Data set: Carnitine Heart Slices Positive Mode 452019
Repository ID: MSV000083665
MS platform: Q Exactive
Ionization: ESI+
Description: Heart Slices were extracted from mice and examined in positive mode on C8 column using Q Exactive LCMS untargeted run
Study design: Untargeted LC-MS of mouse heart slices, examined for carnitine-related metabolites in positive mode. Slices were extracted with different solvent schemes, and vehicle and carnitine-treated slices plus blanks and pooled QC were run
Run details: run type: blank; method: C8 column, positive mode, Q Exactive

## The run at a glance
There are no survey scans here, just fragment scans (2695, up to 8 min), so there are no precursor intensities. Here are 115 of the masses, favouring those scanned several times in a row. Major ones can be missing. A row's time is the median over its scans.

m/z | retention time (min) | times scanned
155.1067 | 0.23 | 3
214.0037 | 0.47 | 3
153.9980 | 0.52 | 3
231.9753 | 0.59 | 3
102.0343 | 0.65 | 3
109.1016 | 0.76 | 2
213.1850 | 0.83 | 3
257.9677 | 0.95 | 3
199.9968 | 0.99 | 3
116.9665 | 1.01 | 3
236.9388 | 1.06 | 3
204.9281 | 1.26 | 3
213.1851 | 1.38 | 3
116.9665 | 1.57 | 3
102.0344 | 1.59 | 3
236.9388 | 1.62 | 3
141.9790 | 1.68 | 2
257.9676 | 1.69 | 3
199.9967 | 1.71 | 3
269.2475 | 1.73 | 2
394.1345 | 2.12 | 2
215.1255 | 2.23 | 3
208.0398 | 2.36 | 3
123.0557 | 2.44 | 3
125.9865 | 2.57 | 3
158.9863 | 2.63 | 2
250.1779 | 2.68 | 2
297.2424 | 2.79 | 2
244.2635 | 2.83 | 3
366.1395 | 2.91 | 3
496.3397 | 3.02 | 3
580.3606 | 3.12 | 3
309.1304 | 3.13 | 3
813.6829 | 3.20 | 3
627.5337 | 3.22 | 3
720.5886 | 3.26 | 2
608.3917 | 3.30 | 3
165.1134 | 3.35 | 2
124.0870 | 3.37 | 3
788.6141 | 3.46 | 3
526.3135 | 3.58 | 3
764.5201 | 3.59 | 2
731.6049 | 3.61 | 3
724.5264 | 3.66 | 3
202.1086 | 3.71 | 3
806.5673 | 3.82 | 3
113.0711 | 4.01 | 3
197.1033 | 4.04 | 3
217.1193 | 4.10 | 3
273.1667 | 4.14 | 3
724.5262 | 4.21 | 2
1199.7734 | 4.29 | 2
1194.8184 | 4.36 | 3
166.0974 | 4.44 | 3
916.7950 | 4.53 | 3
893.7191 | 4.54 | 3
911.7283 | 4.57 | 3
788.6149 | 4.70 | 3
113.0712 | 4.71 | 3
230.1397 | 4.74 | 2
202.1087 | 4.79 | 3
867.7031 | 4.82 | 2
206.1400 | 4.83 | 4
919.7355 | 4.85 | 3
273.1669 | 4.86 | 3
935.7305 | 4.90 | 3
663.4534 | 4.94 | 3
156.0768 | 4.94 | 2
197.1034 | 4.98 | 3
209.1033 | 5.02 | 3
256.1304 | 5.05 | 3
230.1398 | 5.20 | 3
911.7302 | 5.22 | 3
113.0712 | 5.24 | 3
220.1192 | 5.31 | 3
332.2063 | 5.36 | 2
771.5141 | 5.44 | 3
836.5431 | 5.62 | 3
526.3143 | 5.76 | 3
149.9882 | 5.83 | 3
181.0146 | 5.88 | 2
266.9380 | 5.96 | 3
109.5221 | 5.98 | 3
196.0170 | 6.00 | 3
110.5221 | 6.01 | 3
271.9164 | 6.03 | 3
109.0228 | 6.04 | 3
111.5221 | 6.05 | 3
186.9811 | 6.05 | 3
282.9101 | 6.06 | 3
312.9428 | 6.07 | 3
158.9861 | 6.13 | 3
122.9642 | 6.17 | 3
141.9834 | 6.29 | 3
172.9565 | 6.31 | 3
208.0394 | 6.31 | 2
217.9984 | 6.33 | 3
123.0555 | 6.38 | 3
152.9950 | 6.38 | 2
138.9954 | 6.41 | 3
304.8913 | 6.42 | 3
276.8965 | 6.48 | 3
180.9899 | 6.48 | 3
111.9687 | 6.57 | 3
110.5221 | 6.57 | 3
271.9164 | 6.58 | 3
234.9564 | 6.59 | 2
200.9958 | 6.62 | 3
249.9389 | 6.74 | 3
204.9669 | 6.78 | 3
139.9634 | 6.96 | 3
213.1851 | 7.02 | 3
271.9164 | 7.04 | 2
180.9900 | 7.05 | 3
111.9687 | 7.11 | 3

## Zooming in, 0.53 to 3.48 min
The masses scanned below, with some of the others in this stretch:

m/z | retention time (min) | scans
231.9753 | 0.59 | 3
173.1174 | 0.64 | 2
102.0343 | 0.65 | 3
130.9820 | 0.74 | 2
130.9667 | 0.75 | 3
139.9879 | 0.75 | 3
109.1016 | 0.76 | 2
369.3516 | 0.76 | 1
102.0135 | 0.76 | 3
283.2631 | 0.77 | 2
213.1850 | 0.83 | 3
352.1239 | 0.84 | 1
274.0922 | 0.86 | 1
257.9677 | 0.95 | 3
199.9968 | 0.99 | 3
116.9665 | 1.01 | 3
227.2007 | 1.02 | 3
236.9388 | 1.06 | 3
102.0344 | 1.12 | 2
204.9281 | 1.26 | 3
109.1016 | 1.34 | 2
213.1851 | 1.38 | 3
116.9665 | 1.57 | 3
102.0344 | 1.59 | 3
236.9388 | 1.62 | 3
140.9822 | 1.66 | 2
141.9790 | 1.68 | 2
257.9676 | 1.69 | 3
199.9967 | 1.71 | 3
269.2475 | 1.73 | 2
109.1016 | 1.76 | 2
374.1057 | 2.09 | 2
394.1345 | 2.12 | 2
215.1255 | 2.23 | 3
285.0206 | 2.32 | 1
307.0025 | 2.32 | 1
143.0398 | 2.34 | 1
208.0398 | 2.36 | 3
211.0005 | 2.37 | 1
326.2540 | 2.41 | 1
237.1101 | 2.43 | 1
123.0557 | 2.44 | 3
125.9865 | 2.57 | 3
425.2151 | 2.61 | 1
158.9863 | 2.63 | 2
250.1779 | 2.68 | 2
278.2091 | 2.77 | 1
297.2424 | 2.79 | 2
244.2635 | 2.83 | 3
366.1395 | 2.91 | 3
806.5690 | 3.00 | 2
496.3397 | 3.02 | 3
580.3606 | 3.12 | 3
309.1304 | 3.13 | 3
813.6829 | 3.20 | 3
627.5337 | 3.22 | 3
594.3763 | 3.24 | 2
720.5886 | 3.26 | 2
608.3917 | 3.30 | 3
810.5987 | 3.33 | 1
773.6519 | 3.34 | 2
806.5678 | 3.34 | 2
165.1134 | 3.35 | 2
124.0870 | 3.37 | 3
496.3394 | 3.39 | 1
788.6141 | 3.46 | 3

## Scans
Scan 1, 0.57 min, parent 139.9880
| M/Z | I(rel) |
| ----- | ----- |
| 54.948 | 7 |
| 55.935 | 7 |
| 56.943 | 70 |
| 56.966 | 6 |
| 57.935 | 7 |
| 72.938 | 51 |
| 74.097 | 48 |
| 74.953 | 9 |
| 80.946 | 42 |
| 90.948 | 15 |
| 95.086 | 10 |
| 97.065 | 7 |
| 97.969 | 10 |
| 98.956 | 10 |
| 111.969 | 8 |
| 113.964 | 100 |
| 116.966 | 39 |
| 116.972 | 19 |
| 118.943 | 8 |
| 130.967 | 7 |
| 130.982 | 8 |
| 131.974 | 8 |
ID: Likely inorganic or metal-containing ion. Confidence 0.80.

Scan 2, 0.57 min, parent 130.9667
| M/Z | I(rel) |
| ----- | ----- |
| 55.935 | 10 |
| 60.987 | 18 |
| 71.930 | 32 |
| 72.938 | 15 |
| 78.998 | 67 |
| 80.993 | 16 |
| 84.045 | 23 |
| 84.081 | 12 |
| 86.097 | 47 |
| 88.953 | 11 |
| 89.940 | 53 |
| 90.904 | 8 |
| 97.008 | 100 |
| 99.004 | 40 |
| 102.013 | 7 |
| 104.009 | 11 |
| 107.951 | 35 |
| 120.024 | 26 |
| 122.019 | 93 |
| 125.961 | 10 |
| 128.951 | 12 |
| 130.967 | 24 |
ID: Probably not a sample metabolite as such: iron adduct ion, FeC2H5NO2+. A better scan would help confirm this. Confidence 0.95.

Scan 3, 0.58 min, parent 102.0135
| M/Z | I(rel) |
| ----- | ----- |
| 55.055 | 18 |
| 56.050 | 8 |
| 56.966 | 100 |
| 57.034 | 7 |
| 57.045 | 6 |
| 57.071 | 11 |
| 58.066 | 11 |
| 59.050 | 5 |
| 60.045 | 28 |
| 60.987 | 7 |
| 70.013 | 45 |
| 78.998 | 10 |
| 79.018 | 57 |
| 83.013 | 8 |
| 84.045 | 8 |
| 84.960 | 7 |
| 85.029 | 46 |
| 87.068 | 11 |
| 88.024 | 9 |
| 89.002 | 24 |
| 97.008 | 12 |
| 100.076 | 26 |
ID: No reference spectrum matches. No formula scored well. Low-mass fragments fit 57.034 C3H5O+.

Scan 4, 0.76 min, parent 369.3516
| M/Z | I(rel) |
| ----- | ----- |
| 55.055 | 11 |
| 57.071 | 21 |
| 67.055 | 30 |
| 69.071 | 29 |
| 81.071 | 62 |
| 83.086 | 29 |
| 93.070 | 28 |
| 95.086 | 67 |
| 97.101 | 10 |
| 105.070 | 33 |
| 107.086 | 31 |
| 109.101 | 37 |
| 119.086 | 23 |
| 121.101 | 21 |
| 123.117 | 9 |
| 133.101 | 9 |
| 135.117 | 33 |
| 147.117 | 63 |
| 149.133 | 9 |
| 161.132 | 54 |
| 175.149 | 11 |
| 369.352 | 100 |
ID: The ion is C27H45+. Confidence 1.00. Likely class: Steroids and steroid derivatives.
Fragment ions: m/z 369.352 precursor; m/z 175.149 C13H19+ (C14H26 lost); m/z 161.132 C12H17+; m/z 149.133 C11H17+; m/z 147.117 C11H15+; m/z 135.117 C10H15+; m/z 133.101 C10H13+; m/z 123.117 C9H15+; m/z 121.101 C9H13+; m/z 119.086 C9H11+; m/z 109.101 C8H13+; m/z 107.086 C8H11+; m/z 105.070 C8H9+; m/z 97.101 C7H13+; m/z 95.086 C7H11+; m/z 93.070 C7H9+; m/z 83.086 C6H11+; m/z 81.071 C6H9+; m/z 69.071 C5H9+; m/z 67.055 C5H7+; m/z 57.071 C4H9+; m/z 55.055 C4H7+

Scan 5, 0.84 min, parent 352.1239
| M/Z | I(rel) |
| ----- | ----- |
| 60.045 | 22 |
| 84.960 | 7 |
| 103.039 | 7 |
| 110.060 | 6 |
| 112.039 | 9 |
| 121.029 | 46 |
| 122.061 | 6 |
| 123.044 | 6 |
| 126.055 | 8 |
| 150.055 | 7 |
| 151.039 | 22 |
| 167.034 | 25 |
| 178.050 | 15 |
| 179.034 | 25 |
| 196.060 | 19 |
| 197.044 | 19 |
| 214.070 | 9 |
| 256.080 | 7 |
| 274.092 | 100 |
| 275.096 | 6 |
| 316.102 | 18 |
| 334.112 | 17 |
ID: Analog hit: Aceneuramic acid | CC(=O)NC(C(O)CC(=O)C(=O)O)C(O)C(O)C(O)CO | [M+H]+ | delta +42.0106 | +C2H2O. Formula C13H21NO10, [M+H]+. The link is tentative.
Fragment ions: m/z 274.092 C11H16NO7+ (C2H6O3 lost); m/z 179.034 C9H7O4+; m/z 178.050 C9H8NO3+; m/z 167.034 C8H7O4+; m/z 151.039 C8H7O3+; m/z 150.055 C8H8NO2+; m/z 126.055 C6H8NO2+; m/z 123.044 C7H7O2+; m/z 122.061 C7H8NO+; m/z 121.029 C7H5O2+; m/z 112.039 C5H6NO2+; m/z 110.060 C6H8NO+; m/z 103.039 C4H7O3+; m/z 60.045 C2H6NO+

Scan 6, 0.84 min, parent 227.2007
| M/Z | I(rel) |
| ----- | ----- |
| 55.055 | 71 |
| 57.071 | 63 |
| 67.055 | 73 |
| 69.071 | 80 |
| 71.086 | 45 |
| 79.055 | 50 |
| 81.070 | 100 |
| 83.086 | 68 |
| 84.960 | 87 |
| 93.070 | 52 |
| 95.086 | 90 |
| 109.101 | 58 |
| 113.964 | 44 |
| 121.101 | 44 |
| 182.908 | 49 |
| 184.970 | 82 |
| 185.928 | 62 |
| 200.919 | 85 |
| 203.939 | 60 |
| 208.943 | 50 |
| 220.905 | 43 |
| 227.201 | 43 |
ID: Ion C14H27O2+, likely [M+H]+ of C14H26O2; structure open. Confidence 0.94.
Fragment ions: m/z 227.201 precursor; m/z 121.101 C9H13+; m/z 109.101 C8H13+ (C6H14O2 lost); m/z 95.086 C7H11+ (C7H16O2 lost); m/z 93.070 C7H9+; m/z 83.086 C6H11+ (C8H16O2 lost); m/z 81.070 C6H9+ (C8H18O2 lost); m/z 79.055 C6H7+; m/z 71.086 C5H11+ (C9H16O2 lost); m/z 69.071 C5H9+ (C9H18O2 lost); m/z 67.055 C5H7+ (C9H20O2 lost); m/z 57.071 C4H9+ (C10H18O2 lost); m/z 55.055 C4H7+ (C10H20O2 lost)

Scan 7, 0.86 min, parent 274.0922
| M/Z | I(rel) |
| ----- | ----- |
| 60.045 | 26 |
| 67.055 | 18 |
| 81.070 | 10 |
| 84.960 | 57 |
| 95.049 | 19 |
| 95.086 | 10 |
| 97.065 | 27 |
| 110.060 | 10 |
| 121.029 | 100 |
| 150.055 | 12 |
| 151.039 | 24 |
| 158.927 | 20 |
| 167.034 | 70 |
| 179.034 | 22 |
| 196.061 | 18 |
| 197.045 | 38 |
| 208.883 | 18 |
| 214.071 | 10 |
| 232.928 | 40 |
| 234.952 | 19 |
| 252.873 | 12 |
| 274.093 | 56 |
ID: The ion is C11H16NO7+. May be an in-source fragment. Confidence 1.00.
Fragment ions: m/z 274.093 precursor; m/z 197.045 C9H9O5+ (C2H7NO2 lost); m/z 196.061 C9H10NO4+ (C2H6O3 lost); m/z 179.034 C9H7O4+; m/z 167.034 C8H7O4+ (C3H9NO3 lost); m/z 151.039 C8H7O3+ (C3H9NO4 lost); m/z 150.055 C8H8NO2+ (C3H8O5 lost); m/z 121.029 C7H5O2+ (C4H11NO5 lost); m/z 110.060 C6H8NO+ (C5H8O6 lost); m/z 97.065 C6H9O+ (C5H7NO6 lost); m/z 95.086 C7H11+ (C4H5NO7 lost); m/z 95.049 C6H7O+ (C5H9NO6 lost); m/z 81.070 C6H9+ (C5H7NO7 lost); m/z 67.055 C5H7+; m/z 60.045 C2H6NO+

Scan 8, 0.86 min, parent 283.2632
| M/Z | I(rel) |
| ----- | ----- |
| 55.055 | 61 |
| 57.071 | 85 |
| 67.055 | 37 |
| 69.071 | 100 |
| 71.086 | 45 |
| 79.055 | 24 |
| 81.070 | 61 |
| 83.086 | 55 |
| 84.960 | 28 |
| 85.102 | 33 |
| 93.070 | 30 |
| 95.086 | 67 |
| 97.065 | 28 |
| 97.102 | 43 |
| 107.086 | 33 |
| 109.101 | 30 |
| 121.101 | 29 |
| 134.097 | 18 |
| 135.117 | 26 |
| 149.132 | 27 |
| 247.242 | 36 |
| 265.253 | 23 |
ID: Level 3: C18H34O2 | [M+H]+ | FA 18:1 or isomer. (fatty acid).
Fragment ions: m/z 265.253 C18H33O+ (H2O lost); m/z 247.242 C18H31+ (2 H2O lost); m/z 149.132 C11H17+; m/z 135.117 C10H15+; m/z 121.101 C9H13+; m/z 109.101 C8H13+ (C10H22O2 lost); m/z 107.086 C8H11+; m/z 97.102 C7H13+ (C11H22O2 lost); m/z 97.065 C6H9O+ (C12H26O lost); m/z 95.086 C7H11+ (C11H24O2 lost); m/z 93.070 C7H9+; m/z 85.102 C6H13+ (C12H22O2 lost); m/z 83.086 C6H11+; m/z 81.070 C6H9+; m/z 79.055 C6H7+; m/z 71.086 C5H11+; m/z 69.071 C5H9+; m/z 67.055 C5H7+; m/z 57.071 C4H9+; m/z 55.055 C4H7+

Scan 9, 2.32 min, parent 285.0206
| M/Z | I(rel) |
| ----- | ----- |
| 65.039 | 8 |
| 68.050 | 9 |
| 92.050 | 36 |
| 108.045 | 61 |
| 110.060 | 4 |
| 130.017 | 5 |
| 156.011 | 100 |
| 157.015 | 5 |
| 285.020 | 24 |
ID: Putatively Sulfachloropyridazine (C10H9ClN4O2S, [M+H]+): N(c1ccc(Cl)nn1)S(=O)(=O)c1ccc(N)cc1 Alternative with the same formula: Sulfaclozine (Nc1ccc(S(=O)(=O)Nc2cncc(Cl)n2)cc1). Compound class: Benzenoids > Benzene and substituted derivatives.
Fragment ions: m/z 285.020 precursor; m/z 156.011 C6H6NO2S+ (C4H4ClN3 lost); m/z 130.017 C4H5ClN3+ (C6H5NO2S lost); m/z 110.060 C6H8NO+ (C4H2ClN3OS lost); m/z 108.045 C6H6NO+ (C4H4ClN3OS lost); m/z 92.050 C6H6N+ (C4H4ClN3O2S lost); m/z 68.050 C4H6N+; m/z 65.039 C5H5+

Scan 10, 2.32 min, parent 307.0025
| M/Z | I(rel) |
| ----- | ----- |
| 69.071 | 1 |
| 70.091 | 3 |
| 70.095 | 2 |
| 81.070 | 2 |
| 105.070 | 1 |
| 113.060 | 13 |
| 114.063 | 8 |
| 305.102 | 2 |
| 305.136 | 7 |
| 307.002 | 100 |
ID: Elutes with scan 9, and together they fit one molecule, C10H9ClN4O2S, as [M+H]+ there and [M+Na]+ here. The ion is then C10H9ClN4NaO2S+.

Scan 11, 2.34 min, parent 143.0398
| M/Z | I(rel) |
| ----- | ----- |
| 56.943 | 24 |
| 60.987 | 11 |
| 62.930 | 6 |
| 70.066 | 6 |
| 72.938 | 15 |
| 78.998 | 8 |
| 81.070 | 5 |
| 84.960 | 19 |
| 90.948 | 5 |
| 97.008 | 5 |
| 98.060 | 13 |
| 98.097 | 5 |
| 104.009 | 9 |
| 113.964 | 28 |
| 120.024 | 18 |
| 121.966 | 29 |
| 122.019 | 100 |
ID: Likely inorganic or metal-containing ion. A better scan would help confirm this. Confidence 0.78.

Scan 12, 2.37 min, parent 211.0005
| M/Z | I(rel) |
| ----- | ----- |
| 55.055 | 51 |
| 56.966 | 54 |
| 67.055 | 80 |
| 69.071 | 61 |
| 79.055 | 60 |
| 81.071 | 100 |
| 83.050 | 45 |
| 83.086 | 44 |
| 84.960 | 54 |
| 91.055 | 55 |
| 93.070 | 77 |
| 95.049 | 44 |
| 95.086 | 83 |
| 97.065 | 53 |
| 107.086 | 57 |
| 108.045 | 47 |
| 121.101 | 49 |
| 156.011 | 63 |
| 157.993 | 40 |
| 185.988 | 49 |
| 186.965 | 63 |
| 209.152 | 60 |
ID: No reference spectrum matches. No formula scored well. Low-mass fragments fit 55.055 C4H7+.

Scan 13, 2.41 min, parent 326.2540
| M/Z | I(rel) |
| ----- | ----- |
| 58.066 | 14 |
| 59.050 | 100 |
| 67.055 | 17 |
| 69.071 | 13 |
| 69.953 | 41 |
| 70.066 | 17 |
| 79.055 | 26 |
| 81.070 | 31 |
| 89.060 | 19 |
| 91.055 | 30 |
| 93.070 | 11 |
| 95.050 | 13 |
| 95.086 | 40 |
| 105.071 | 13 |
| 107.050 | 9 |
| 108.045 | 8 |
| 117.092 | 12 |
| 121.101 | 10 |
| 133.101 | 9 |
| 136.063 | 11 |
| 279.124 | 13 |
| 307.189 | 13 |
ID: Tentative composition C15H36NO6+. This ion alone may not settle the call. Confidence 0.77.
Fragment ions: m/z 133.101 C10H13+; m/z 121.101 C9H13+; m/z 117.092 C6H13O2+; m/z 107.050 C7H7O+; m/z 105.071 C8H9+; m/z 95.086 C7H11+; m/z 95.050 C6H7O+; m/z 93.070 C7H9+; m/z 91.055 C7H7+; m/z 89.060 C4H9O2+; m/z 81.070 C6H9+; m/z 79.055 C6H7+; m/z 69.071 C5H9+; m/z 67.055 C5H7+; m/z 59.050 C3H7O+

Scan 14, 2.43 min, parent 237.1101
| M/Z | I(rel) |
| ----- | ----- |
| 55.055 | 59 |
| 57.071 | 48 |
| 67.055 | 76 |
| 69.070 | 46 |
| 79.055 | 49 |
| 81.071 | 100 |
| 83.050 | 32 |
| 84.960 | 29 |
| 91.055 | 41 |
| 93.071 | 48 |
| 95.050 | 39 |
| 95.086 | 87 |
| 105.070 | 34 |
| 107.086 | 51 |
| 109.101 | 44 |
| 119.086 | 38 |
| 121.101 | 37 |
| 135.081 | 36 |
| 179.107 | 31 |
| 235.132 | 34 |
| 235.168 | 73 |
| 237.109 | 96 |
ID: Tentative composition C11H18NaO4+. This ion alone may not settle the call. Confidence 0.89.
Fragment ions: m/z 237.109 precursor; m/z 179.107 C11H15O2+; m/z 135.081 C9H11O+; m/z 121.101 C9H13+ (C2H5NaO4 lost); m/z 119.086 C9H11+; m/z 109.101 C8H13+ (C3H5NaO4 lost); m/z 107.086 C8H11+ (C3H7NaO4 lost); m/z 105.070 C8H9+; m/z 95.086 C7H11+ (C4H7NaO4 lost); m/z 95.050 C6H7O+ (C5H11NaO3 lost); m/z 93.071 C7H9+ (C4H9NaO4 lost); m/z 91.055 C7H7+; m/z 83.050 C5H7O+ (C6H11NaO3 lost); m/z 81.071 C6H9+ (C5H9NaO4 lost); m/z 79.055 C6H7+ (C5H11NaO4 lost); m/z 69.070 C5H9+ (C6H9NaO4 lost); m/z 67.055 C5H7+ (C6H11NaO4 lost); m/z 57.071 C4H9+ (C7H9NaO4 lost); m/z 55.055 C4H7+ (C7H11NaO4 lost)

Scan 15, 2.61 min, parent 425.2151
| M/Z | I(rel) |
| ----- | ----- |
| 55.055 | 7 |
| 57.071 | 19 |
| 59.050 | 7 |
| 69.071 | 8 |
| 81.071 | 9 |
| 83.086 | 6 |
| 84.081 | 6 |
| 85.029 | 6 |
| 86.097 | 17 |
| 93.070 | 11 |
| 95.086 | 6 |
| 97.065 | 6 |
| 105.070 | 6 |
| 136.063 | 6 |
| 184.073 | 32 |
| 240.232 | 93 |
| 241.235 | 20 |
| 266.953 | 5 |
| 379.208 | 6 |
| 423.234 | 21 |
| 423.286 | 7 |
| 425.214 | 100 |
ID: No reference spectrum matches. No formula scored well. Low-mass fragments fit 105.070 C8H9+, 97.065 C6H9O+, 95.086 C7H11+, 93.070 C7H9+, 86.097 C5H12N+, 85.029 C4H5O2+, 84.081 C5H10N+, 83.086 C6H11+, 81.071 C6H9+, 69.071 C5H9+, 59.050 C3H7O+, 57.071 C4H9+, 55.055 C4H7+.

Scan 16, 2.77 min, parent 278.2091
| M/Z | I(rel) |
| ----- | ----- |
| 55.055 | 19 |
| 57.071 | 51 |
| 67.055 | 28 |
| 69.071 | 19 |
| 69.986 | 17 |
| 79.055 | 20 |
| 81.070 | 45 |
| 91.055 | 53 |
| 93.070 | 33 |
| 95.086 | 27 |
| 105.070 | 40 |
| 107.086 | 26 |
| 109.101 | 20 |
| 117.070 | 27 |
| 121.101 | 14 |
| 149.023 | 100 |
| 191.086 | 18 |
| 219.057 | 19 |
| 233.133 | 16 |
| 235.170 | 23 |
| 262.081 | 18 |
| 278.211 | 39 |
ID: Tentative composition C15H29NNaO2+. This ion alone may not settle the call. Confidence 0.85.
Fragment ions: m/z 278.211 precursor; m/z 121.101 C9H13+; m/z 117.070 C9H9+; m/z 109.101 C8H13+ (C7H16NNaO2 lost); m/z 107.086 C8H11+; m/z 105.070 C8H9+; m/z 95.086 C7H11+ (C8H18NNaO2 lost); m/z 93.070 C7H9+; m/z 91.055 C7H7+; m/z 81.070 C6H9+ (C9H20NNaO2 lost); m/z 79.055 C6H7+; m/z 69.071 C5H9+; m/z 67.055 C5H7+; m/z 57.071 C4H9+; m/z 55.055 C4H7+

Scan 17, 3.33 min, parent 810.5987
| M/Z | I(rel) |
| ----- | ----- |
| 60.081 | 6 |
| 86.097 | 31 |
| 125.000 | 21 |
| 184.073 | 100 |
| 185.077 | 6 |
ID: Fragments are those of a phosphatidylcholine. Mass fits PC 38:4, C46H84NO8P, as [M+H]+.
Fragment ions: m/z 184.073 C5H15NO4P+; m/z 125.000 C2H6O4P+; m/z 86.097 C5H12N+; m/z 60.081 C3H10N+

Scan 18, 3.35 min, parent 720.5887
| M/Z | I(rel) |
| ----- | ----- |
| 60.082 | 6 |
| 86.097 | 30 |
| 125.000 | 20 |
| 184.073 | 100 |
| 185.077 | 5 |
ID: [M+H]+ of PC O-32:0, C40H82NO7P (rule-based lipid annotation).
Fragment ions: m/z 184.073 C5H15NO4P+; m/z 125.000 C2H6O4P+; m/z 86.097 C5H12N+; m/z 60.082 C3H10N+

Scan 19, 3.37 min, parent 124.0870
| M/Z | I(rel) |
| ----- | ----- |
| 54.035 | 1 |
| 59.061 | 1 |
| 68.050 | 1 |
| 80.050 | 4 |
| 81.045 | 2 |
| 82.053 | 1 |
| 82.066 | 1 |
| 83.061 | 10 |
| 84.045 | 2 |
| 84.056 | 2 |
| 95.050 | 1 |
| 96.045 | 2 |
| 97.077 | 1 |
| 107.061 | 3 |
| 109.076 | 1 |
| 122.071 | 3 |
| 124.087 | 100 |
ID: The ion is C6H10N3+. Confidence 1.00. Likely class: Diazines.
Fragment ions: m/z 124.087 precursor; m/z 107.061 C6H7N2+ (NH3 lost); m/z 97.077 C5H9N2+ (HCN lost); m/z 84.056 C3H6N3+ (C3H4 lost); m/z 83.061 C4H7N2+ (C2H3N lost); m/z 82.066 C5H8N+ (CH2N2 lost); m/z 81.045 C4H5N2+ (C2H5N lost); m/z 80.050 C5H6N+ (CH4N2 lost); m/z 68.050 C4H6N+ (C2H4N2 lost); m/z 59.061 C2H7N2+ (C4H3N lost); m/z 54.035 C3H4N+ (C3H6N2 lost)

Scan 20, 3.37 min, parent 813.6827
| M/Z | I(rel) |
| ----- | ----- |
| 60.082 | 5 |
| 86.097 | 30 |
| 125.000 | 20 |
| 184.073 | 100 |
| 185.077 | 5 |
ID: Lipid: SM 42:2;O2 (C47H93N2O6P, [M+H]+). Only the total of carbons and double bonds is known.
Fragment ions: m/z 184.073 C5H15NO4P+; m/z 125.000 C2H6O4P+; m/z 86.097 C5H12N+; m/z 60.082 C3H10N+

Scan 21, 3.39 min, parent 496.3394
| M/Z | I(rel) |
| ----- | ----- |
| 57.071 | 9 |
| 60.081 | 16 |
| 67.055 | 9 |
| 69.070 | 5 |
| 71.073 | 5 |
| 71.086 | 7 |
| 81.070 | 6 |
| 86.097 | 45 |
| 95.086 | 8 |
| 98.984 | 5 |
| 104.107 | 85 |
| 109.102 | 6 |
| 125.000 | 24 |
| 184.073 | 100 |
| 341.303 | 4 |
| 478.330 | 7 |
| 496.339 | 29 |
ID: lysophosphatidylcholine; LPC 16:0; C24H50NO7P; [M+H]+.
Fragment ions: m/z 496.339 precursor; m/z 478.330 C24H49NO6P+ (H2O lost); m/z 184.073 C5H15NO4P+; m/z 125.000 C2H6O4P+; m/z 109.102 C8H13+; m/z 104.107 C5H14NO+; m/z 98.984 H4O4P+; m/z 95.086 C7H11+; m/z 86.097 C5H12N+; m/z 81.070 C6H9+; m/z 71.086 C5H11+; m/z 69.070 C5H9+; m/z 67.055 C5H7+; m/z 60.081 C3H10N+; m/z 57.071 C4H9+

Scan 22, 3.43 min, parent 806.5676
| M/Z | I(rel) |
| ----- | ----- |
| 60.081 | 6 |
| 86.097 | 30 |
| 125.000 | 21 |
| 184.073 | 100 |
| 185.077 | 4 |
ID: PC 38:6, C46H80NO8P, [M+H]+; phosphatidylcholine by its class-specific fragments.
Fragment ions: m/z 184.073 C5H15NO4P+; m/z 125.000 C2H6O4P+; m/z 86.097 C5H12N+; m/z 60.081 C3H10N+

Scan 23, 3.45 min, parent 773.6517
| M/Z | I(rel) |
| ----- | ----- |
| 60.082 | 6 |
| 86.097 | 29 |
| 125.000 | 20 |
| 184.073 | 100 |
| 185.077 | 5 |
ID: [M+H]+ of SM 39:1;O2, C44H89N2O6P (rule-based lipid annotation).
Fragment ions: m/z 184.073 C5H15NO4P+; m/z 125.000 C2H6O4P+; m/z 86.097 C5H12N+; m/z 60.082 C3H10N+

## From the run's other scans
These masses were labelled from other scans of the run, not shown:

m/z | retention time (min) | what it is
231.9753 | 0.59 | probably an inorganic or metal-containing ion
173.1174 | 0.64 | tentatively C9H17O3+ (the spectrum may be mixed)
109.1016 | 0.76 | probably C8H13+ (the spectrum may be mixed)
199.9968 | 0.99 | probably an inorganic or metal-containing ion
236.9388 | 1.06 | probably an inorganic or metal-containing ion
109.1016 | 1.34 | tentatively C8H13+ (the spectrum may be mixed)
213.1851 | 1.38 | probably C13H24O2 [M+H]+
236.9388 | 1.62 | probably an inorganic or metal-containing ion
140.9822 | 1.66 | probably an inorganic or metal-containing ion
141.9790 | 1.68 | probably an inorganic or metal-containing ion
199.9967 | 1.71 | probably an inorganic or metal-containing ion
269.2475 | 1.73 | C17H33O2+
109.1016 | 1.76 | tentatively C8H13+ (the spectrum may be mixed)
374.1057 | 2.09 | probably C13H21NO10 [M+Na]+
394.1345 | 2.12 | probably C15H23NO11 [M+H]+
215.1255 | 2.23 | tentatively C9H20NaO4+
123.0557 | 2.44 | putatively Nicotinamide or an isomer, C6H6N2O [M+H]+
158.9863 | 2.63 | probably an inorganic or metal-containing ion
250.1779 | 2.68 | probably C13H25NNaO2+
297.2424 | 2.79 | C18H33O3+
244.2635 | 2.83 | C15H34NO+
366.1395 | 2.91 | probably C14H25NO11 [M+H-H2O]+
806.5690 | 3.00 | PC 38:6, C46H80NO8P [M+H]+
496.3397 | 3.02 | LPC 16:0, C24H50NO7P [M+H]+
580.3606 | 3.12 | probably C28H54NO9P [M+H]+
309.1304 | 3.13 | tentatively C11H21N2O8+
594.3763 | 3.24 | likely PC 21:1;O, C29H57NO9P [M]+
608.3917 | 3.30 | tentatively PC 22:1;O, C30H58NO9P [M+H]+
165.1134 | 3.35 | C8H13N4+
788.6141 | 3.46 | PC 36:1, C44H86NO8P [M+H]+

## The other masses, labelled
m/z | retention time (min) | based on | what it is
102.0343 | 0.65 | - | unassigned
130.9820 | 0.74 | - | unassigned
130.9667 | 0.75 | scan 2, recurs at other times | probably an iron adduct ion (perhaps background, or a peak's tail)
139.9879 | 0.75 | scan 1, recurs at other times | probably an inorganic or metal-containing ion (perhaps background, or a peak's tail)
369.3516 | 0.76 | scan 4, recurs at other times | C27H45+ (perhaps background, or a peak's tail)
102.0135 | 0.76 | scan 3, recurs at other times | unassigned (perhaps background, or a peak's tail)
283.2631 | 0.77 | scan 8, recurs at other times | tentatively FA 18:1 or an isomer, C18H34O2 [M+H]+ (perhaps background, or a peak's tail)
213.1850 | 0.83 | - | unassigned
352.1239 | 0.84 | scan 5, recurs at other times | probably C13H21NO10 [M+H]+ (perhaps background, or a peak's tail)
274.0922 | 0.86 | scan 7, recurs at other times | C11H16NO7+ (perhaps background, or a peak's tail)
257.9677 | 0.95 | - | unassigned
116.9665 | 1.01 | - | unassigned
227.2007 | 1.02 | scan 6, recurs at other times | probably C14H26O2 [M+H]+ (perhaps background, or a peak's tail)
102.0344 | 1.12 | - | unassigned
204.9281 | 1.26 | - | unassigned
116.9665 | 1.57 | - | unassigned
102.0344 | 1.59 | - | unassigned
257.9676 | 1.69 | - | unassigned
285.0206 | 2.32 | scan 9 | putatively Sulfachloropyridazine or an isomer, C10H9ClN4O2S [M+H]+, often an added standard
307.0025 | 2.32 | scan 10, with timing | probably [M+Na]+ of the molecule that gives 285.0206 (putatively Sulfachloropyridazine or an isomer), often an added standard
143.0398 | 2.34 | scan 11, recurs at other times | probably an inorganic or metal-containing ion (perhaps background, or a peak's tail)
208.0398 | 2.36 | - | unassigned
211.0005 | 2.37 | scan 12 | unassigned
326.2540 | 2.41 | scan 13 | tentatively C15H36NO6+
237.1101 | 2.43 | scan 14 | tentatively C11H18NaO4+
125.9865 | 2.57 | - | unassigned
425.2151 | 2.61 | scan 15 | unassigned
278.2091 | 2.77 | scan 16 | tentatively C15H29NNaO2+
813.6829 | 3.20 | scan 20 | SM 42:2;O2, C47H93N2O6P [M+H]+
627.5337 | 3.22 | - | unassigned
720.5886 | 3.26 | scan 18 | PC O-32:0, C40H82NO7P [M+H]+
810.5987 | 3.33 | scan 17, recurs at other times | PC 38:4, C46H84NO8P [M+H]+ (perhaps background, or a peak's tail)
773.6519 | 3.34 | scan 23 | SM 39:1;O2, C44H89N2O6P [M+H]+
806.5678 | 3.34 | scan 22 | PC 38:6, C46H80NO8P [M+H]+
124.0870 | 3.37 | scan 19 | C6H10N3+
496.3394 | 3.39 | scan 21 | LPC 16:0, C24H50NO7P [M+H]+

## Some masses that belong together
- At 2.32 min, 2 masses probably come from one molecule, putatively Sulfachloropyridazine or an isomer (C10H9ClN4O2S), often an added standard: 285.0206 [M+H]+ and 307.0025 [M+Na]+.